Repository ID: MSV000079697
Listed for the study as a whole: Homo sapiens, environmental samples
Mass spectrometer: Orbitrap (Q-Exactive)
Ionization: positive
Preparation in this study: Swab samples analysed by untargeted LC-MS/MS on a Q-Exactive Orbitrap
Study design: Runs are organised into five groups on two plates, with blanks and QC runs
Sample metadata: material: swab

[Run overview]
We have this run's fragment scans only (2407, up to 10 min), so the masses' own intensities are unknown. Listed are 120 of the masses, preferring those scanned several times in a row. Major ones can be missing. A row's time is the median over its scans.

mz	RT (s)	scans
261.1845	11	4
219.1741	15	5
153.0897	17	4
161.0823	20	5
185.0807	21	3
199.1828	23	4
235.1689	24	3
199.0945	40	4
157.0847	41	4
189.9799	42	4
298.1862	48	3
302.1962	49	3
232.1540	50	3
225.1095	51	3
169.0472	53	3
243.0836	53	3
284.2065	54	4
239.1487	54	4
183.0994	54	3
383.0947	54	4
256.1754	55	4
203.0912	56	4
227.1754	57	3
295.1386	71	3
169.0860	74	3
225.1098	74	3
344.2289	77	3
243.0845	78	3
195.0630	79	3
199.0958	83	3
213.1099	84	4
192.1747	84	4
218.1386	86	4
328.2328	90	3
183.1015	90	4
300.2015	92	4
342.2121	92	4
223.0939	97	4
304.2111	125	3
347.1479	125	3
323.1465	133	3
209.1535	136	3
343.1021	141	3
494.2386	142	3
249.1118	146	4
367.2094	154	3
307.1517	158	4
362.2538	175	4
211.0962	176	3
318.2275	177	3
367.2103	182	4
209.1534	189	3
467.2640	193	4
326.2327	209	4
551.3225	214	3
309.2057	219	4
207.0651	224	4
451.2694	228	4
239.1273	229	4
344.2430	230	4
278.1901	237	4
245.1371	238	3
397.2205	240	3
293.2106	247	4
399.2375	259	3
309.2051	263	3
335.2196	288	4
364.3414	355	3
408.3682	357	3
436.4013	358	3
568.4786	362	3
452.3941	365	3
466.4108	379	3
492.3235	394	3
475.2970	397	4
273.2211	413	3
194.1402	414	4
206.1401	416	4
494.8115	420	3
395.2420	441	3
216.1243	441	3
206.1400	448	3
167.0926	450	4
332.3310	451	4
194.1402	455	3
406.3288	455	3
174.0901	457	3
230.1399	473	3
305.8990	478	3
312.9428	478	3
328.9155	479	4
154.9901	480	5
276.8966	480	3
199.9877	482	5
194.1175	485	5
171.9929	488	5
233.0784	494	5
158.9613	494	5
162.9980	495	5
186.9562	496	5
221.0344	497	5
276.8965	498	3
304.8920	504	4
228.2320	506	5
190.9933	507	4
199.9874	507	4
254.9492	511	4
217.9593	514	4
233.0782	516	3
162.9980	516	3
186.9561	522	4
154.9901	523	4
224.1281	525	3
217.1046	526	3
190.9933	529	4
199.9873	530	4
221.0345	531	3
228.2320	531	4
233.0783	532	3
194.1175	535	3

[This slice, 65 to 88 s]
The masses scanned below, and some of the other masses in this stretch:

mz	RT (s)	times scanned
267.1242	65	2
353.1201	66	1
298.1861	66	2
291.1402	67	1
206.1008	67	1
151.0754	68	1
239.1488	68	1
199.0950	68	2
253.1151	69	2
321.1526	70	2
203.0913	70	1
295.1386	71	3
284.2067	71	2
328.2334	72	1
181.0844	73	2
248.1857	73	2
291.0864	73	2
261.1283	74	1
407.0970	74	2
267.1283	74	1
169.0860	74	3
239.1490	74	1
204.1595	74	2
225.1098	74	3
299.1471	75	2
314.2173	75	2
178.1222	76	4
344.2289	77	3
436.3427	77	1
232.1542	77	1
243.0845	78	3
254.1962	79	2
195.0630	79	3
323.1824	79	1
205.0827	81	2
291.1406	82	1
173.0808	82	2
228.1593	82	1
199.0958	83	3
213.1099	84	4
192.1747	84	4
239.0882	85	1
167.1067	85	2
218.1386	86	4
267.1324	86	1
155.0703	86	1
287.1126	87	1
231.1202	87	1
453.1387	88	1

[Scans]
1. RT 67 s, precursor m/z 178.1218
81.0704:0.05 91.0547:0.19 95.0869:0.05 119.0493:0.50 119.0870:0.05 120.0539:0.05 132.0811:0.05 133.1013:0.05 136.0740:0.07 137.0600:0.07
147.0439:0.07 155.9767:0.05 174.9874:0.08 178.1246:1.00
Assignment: Losses from the precursor: CH3NO to 133.1013, C2H6O to 132.0811, C3H9N to 119.0493. Fragments with one fitting formula: 133.1013 C10H13+, 132.0811 C9H10N+, 91.0547 C7H7+, 81.0704 C6H9+. Possible markers: 91.0547 (benzyl or tropylium). Tentative formulas, best first: C11H16NO+, score 0.17.

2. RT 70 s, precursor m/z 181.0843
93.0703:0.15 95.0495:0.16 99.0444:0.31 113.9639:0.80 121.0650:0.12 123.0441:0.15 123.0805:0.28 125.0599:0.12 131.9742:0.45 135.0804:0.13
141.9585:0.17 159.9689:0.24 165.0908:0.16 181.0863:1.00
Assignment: Fragments with one fitting formula: 125.0599 C7H9O2+, 123.0441 C7H7O2+, 121.0650 C8H9O+, 99.0444 C5H7O2+, 95.0495 C6H7O+.

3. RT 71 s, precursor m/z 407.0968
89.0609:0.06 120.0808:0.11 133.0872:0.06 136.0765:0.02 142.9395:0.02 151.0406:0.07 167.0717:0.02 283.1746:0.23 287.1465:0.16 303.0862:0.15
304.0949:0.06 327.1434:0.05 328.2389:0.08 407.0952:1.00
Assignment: Fragments with one fitting formula: 136.0765 C8H10NO+, 120.0808 C8H10N+. Possible markers: 120.0808 (phenylalanine immonium).

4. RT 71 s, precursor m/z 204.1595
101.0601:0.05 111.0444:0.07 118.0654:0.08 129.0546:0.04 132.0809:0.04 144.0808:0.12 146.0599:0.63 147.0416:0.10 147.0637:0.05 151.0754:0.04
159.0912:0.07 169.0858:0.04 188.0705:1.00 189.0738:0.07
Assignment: Ion formula probably C10H22NO3+. This scan alone may not settle the call. Much of the strong signal is not assigned to this ion.

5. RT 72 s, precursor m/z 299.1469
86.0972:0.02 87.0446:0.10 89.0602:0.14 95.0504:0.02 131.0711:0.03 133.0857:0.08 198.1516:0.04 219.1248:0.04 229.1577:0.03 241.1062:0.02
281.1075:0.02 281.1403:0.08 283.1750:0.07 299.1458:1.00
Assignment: Fragments with one fitting formula: 131.0711 C6H11O3+, 89.0602 C4H9O2+, 87.0446 C4H7O2+, 86.0972 C5H12N+. Possible markers: 89.0602 (polyethylene glycol unit).

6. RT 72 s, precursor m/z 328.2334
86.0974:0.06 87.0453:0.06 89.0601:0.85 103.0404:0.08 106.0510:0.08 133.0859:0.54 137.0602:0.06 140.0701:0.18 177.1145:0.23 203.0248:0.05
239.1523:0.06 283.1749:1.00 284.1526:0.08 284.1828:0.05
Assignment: Ion formula probably C14H34NO7+. Class: Organooxygen compounds.
Peak formulas, by exact mass: m/z 283.1749 C12H27O7+ (loss of C2H7N); m/z 177.1145 C11H15NO+•; m/z 137.0602 C8H9O2+; m/z 133.0859 C6H13O3+; m/z 89.0601 C4H9O2+

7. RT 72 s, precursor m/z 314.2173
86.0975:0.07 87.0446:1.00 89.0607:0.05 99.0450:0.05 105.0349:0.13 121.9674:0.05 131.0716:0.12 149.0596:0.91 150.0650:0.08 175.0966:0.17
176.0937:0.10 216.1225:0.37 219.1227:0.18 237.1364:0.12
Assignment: Ion formula probably C13H32NO7+. Another ion of the same compound would help confirm this.
Peak formulas, by exact mass: m/z 219.1227 C10H19O5+; m/z 216.1225 C10H18NO4+; m/z 149.0596 C9H9O2+; m/z 99.0450 C5H7O2+; m/z 89.0607 C4H9O2+; m/z 87.0446 C4H7O2+; m/z 86.0975 C5H12N+

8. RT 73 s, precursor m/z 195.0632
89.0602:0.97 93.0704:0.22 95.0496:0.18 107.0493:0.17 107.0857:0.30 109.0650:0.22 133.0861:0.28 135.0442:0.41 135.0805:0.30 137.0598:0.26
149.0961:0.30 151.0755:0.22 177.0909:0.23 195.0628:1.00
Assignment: Fragments with one fitting formula: 109.0650 C7H9O+, 95.0496 C6H7O+, 93.0704 C7H9+, 89.0602 C4H9O2+. Possible markers: 89.0602 (polyethylene glycol unit).

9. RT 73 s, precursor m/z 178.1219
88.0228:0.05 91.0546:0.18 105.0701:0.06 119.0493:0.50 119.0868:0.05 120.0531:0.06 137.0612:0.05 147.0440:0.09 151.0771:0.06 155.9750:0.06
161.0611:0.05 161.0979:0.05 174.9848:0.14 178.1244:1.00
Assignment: Losses from the precursor: C3H9N to 119.0493. Fragments with one fitting formula: 105.0701 C8H9+, 91.0546 C7H7+. Possible markers: 91.0546 (benzyl or tropylium). Tentative formulas, best first: C11H16NO+, score 0.19.

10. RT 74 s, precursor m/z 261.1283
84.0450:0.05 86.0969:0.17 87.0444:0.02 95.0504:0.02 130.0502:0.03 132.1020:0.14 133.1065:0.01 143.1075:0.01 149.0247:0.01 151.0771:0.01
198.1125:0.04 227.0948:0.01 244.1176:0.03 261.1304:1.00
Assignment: Fragments with one fitting formula: 143.1075 C8H15O2+, 132.1020 C6H14NO2+, 130.0502 C5H8NO3+, 87.0444 C4H7O2+, 86.0969 C5H12N+, 84.0450 C4H6NO+. Possible markers: 86.0969 (leucine or isoleucine immonium), 84.0450 (glutamate or glutamine fragment).

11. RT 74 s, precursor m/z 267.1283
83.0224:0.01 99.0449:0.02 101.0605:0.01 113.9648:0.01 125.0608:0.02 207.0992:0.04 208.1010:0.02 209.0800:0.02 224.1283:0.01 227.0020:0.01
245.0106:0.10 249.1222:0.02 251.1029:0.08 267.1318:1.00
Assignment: Fragments with one fitting formula: 101.0605 C5H9O2+.

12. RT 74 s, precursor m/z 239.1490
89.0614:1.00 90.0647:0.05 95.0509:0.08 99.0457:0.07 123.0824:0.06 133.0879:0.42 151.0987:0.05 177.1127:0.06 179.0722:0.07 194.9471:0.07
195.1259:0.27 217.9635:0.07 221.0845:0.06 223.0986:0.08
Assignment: The ion is C10H23O6+. This scan alone may not settle the call. Much of the strong signal is not assigned to this ion.

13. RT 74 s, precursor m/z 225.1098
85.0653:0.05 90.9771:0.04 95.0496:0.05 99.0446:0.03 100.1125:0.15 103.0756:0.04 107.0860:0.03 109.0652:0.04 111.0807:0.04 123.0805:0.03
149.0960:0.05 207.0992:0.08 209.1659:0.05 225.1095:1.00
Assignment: Ion formula probably C10H18NaO4+.

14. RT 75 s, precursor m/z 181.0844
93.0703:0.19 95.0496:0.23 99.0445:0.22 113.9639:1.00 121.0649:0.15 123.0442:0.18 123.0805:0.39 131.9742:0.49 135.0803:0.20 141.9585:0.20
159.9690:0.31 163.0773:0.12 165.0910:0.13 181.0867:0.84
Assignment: Ion formula probably C10H13O3+.

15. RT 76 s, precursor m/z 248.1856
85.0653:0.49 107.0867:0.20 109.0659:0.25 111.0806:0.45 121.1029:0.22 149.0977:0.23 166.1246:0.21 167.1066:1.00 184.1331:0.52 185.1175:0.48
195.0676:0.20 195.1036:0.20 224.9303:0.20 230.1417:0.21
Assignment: Ion formula probably C12H26NO4+.
Peak formulas, by exact mass: m/z 185.1175 C10H17O3+; m/z 184.1331 C10H18NO2+; m/z 167.1066 C10H15O2+; m/z 111.0806 C7H11O+; m/z 109.0659 C7H9O+; m/z 85.0653 C5H9O+

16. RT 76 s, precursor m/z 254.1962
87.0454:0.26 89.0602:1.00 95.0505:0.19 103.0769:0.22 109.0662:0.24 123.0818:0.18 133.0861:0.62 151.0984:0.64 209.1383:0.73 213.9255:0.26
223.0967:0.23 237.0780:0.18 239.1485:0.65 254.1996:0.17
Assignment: C11H28NO5+; most likely C11H24O5 as [M+NH4]+. No structure assigned.

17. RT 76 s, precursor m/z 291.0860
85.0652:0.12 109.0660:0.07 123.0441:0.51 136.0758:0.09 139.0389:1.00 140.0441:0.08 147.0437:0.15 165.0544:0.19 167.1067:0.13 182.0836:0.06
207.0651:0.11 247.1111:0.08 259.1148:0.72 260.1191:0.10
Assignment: Likely epicatechin, Oc1cc(O)c2c(c1)OC(c1ccc(O)c(O)c1)C(O)C2 (C15H14O6, [M+H]+). Class: Flavonoids.
Peak formulas, by exact mass: m/z 207.0651 C11H11O4+ (loss of C4H4O2); m/z 165.0544 C9H9O3+; m/z 147.0437 C9H7O2+; m/z 139.0389 C7H7O3+; m/z 123.0441 C7H7O2+; m/z 85.0652 C5H9O+
Ranked candidates for C15H14O6 [M+H]+: epicatechin, Oc1cc(O)c2c(c1)OC(c1ccc(O)c(O)c1)C(O)C2, p=80%; Oc1cc(O)c(CC2OC2c2ccc(O)c(O)c2)c(O)c1, p=3%; other, p=17%

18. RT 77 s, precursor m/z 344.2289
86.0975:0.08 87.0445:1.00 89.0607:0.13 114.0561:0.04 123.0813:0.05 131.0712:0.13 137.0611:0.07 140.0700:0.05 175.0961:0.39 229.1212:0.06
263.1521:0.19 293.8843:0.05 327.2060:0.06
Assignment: Likely heptaethylene glycol, OCCOCCOCCOCCOCCOCCOCCO (C14H30O8, [M+NH4]+). This scan alone may not settle the call.
Peak formulas, by exact mass: m/z 175.0961 C8H15O4+; m/z 131.0712 C6H11O3+; m/z 89.0607 C4H9O2+ (piece *CCOCCO); m/z 87.0445 C4H7O2+
Ranked candidates for C14H30O8 [M+NH4]+: heptaethylene glycol, OCCOCCOCCOCCOCCOCCOCCO, p=71%; other, p=29%

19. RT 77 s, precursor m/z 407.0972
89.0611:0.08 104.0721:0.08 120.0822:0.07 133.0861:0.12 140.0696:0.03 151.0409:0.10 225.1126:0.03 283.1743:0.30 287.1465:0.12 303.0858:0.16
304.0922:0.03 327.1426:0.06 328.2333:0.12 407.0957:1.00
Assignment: Losses from the precursor: SO3 to 327.1426. Fragments with one fitting formula: 133.0861 C6H13O3+. Possible markers: 133.0861 (polyethylene glycol unit).

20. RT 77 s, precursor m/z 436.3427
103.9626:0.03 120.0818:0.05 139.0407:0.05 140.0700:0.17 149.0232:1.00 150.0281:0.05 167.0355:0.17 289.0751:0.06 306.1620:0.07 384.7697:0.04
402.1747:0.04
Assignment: Ion formula probably C26H46NO4+. This scan alone may not settle the call.
Peak formulas, by exact mass: m/z 149.0232 C8H5O3+
Ranked candidates for C26H42O4 [M+NH4]+: Dinonyl phthalate, CCCCCCCCCOC(=O)c1ccccc1C(=O)OCCCCCCCCC, p=13%; 2-octadecoxycarbonylbenzoic acid, CCCCCCCCCCCCCCCCCCOC(=O)c1ccccc1C(=O)O, p=6%; 2-(16-methylheptadecan-7-yloxycarbonyl)benzoic acid, CCCCCCC(CCCCCCCCC(C)C)OC(=O)c1ccccc1C(=O)O, p=5%; 2-(2-methylheptadecan-4-yloxycarbonyl)benzoic acid, CCCCCCCCCCCCCC(CC(C)C)OC(=O)c1ccccc1C(=O)O, p=4%; Octyl decyl phthalate, CCCCCCCCCCOC(=O)c1ccccc1C(=O)OCCCCCCCC, p=3%; other, p=69%

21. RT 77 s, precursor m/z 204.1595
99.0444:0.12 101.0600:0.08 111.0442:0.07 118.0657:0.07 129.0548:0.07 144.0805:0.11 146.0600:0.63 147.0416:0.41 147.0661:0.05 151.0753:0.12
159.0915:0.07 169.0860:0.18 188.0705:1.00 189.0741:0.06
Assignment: Ion formula probably C10H22NO3+. This scan alone may not settle the call. Much of the strong signal is not assigned to this ion.

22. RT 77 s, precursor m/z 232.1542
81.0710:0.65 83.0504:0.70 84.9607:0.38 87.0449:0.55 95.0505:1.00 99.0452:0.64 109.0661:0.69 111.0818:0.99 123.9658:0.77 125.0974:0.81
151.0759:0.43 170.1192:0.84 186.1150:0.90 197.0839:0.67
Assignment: The ion is C11H22NO4+.

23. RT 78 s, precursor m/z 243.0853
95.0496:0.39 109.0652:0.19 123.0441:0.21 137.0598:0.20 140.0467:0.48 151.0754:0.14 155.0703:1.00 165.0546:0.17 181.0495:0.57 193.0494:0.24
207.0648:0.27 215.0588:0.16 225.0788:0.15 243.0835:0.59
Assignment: Losses from the precursor: 2 H2O to 207.0648. Fragments with one fitting formula: 109.0652 C7H9O+, 95.0496 C6H7O+.

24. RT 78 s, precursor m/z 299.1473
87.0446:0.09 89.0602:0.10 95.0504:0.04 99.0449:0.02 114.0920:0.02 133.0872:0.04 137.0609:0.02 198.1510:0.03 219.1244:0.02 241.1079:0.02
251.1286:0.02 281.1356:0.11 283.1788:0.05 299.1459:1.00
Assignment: Fragments with one fitting formula: 114.0920 C6H12NO+, 99.0449 C5H7O2+, 89.0602 C4H9O2+, 87.0446 C4H7O2+. Possible markers: 89.0602 (polyethylene glycol unit).

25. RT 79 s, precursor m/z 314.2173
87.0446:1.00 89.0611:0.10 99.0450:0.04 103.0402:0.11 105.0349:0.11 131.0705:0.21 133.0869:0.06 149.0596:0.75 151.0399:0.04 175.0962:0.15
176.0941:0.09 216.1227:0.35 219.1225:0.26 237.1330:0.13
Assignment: Ion formula probably C13H32NO7+. Another ion of the same compound would help confirm this.
Peak formulas, by exact mass: m/z 237.1330 C10H21O6+; m/z 219.1225 C10H19O5+; m/z 216.1227 C10H18NO4+; m/z 149.0596 C9H9O2+; m/z 133.0869 C6H13O3+; m/z 131.0705 C6H11O3+; m/z 87.0446 C4H7O2+

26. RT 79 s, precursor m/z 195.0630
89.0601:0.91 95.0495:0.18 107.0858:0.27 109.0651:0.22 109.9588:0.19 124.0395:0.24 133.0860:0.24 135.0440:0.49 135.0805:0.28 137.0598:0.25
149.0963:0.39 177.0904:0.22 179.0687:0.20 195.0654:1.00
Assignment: Fragments with one fitting formula: 124.0395 C6H6NO2+, 109.0651 C7H9O+, 95.0495 C6H7O+, 89.0601 C4H9O2+. Possible markers: 89.0601 (polyethylene glycol unit).

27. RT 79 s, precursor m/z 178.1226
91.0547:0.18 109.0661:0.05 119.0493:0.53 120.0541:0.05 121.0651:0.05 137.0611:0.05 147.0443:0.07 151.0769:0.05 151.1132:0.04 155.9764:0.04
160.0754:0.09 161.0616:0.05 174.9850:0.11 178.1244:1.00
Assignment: Losses from the precursor: C3H9N to 119.0493. Fragments with one fitting formula: 121.0651 C8H9O+, 91.0547 C7H7+. Possible markers: 91.0547 (benzyl or tropylium).

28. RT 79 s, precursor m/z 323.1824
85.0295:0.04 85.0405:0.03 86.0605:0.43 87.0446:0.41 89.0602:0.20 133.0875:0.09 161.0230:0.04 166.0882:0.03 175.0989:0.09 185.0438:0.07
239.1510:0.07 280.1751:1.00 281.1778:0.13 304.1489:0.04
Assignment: Fragments with one fitting formula: 89.0602 C4H9O2+, 87.0446 C4H7O2+, 86.0605 C4H8NO+. Possible markers: 89.0602 (polyethylene glycol unit).

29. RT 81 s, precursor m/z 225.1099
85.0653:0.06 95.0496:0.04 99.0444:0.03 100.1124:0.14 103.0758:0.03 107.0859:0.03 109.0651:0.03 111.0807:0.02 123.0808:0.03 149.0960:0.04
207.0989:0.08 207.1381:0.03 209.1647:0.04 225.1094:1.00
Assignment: Ion formula probably C10H18NaO4+.
Peak formulas, by exact mass: m/z 225.1094 C10H18NaO4+ precursor; m/z 207.0989 C10H16NaO3+ (loss of H2O); m/z 149.0960 C10H13O+; m/z 111.0807 C7H11O+; m/z 109.0651 C7H9O+; m/z 107.0859 C8H11+; m/z 103.0758 C5H11O2+; m/z 99.0444 C5H7O2+; m/z 95.0496 C6H7O+; m/z 85.0653 C5H9O+

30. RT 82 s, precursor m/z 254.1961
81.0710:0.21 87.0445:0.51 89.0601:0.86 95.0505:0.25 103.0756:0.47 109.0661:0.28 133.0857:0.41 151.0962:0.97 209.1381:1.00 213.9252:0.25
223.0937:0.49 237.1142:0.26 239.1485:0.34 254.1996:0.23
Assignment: C11H28NO5+; most likely C11H24O5 as [M+NH4]+. No structure assigned.
Peak formulas, by exact mass: m/z 254.1996 C11H28NO5+ precursor; m/z 209.1381 C9H21O5+ (loss of C2H7N); m/z 151.0962 C6H15O4+; m/z 133.0857 C6H13O3+; m/z 103.0756 C5H11O2+; m/z 89.0601 C4H9O2+; m/z 87.0445 C4H7O2+; m/z 81.0710 C6H9+

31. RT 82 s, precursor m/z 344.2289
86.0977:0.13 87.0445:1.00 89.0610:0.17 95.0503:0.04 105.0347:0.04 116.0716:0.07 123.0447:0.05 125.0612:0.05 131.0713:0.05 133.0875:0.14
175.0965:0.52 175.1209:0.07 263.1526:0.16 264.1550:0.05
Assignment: Likely heptaethylene glycol, OCCOCCOCCOCCOCCOCCOCCO (C14H30O8, [M+NH4]+). This scan alone may not settle the call.
Peak formulas, by exact mass: m/z 175.0965 C8H15O4+; m/z 131.0713 C6H11O3+; m/z 123.0447 C7H7O2+; m/z 87.0445 C4H7O2+
Ranked candidates for C14H30O8 [M+NH4]+: heptaethylene glycol, OCCOCCOCCOCCOCCOCCOCCO, p=70%; other, p=30%

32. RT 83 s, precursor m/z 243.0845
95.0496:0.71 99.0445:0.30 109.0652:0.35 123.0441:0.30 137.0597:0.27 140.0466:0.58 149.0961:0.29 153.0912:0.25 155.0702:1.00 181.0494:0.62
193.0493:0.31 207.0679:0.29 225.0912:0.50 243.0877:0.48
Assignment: Fragments with one fitting formula: 123.0441 C7H7O2+, 99.0445 C5H7O2+.

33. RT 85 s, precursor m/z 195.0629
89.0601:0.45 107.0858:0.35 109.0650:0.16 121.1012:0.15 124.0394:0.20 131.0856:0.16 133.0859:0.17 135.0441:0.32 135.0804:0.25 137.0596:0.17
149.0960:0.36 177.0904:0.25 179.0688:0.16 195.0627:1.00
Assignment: The ion is C8H12NaO4+. Another ion of the same compound would help confirm this.

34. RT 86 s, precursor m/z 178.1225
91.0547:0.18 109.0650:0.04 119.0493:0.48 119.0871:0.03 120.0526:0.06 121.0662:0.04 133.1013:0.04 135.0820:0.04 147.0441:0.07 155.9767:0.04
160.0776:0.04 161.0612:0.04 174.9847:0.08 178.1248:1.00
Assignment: Losses from the precursor: C3H9N to 119.0493. Fragments with one fitting formula: 133.1013 C10H13+, 109.0650 C7H9O+, 91.0547 C7H7+. Possible markers: 91.0547 (benzyl or tropylium). Tentative formulas, best first: C11H16NO+, score 0.14.

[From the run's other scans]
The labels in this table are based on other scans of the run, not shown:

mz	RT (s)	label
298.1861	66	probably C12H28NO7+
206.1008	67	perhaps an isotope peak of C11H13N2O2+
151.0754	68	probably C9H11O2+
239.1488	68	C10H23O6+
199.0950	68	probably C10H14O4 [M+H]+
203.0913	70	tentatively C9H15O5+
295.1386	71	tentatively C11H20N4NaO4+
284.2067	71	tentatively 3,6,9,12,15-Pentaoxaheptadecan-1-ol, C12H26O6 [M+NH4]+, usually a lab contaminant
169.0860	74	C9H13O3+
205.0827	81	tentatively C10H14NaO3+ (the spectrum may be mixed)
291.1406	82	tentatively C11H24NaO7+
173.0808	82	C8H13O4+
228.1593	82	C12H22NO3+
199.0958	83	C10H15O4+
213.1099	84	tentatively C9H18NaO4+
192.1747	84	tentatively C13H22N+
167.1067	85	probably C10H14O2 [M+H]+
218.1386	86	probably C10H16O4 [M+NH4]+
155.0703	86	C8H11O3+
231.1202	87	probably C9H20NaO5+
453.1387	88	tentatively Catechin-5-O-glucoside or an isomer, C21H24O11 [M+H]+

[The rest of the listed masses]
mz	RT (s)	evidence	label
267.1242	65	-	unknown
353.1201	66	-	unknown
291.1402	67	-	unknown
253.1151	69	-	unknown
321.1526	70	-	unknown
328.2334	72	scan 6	tentatively C14H34NO7+
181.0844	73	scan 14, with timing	probably [M+H-H2O]+ of the molecule that gives 199.0950 (C10H14O4)
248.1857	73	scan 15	tentatively C12H26NO4+
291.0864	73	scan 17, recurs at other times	likely epicatechin, C15H14O6 [M+H]+ (perhaps background, or a peak's tail)
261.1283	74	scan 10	unknown
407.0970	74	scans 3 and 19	unknown
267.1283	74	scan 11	unknown
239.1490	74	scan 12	probably C10H23O6+ (the spectrum may be mixed)
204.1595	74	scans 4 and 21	tentatively C10H22NO3+ (the spectrum may be mixed)
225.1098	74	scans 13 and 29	tentatively C10H18NaO4+
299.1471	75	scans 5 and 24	unknown
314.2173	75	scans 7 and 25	tentatively C13H32NO7+
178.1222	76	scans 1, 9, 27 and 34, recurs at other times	unknown (perhaps background, or a peak's tail)
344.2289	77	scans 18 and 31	likely heptaethylene glycol, C14H30O8 [M+NH4]+, usually a lab contaminant
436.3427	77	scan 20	tentatively C26H46NO4+
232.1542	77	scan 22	probably C11H22NO4+
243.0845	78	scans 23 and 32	unknown
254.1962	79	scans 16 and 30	probably C11H24O5 [M+NH4]+
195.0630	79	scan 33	probably C8H12NaO4+
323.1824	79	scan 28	unknown
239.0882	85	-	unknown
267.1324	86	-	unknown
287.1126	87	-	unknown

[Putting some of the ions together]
- At 68 s, 2 masses probably come from one molecule, C10H14O4: 199.0950 [M+H]+ and 181.0844 [M+H-H2O]+.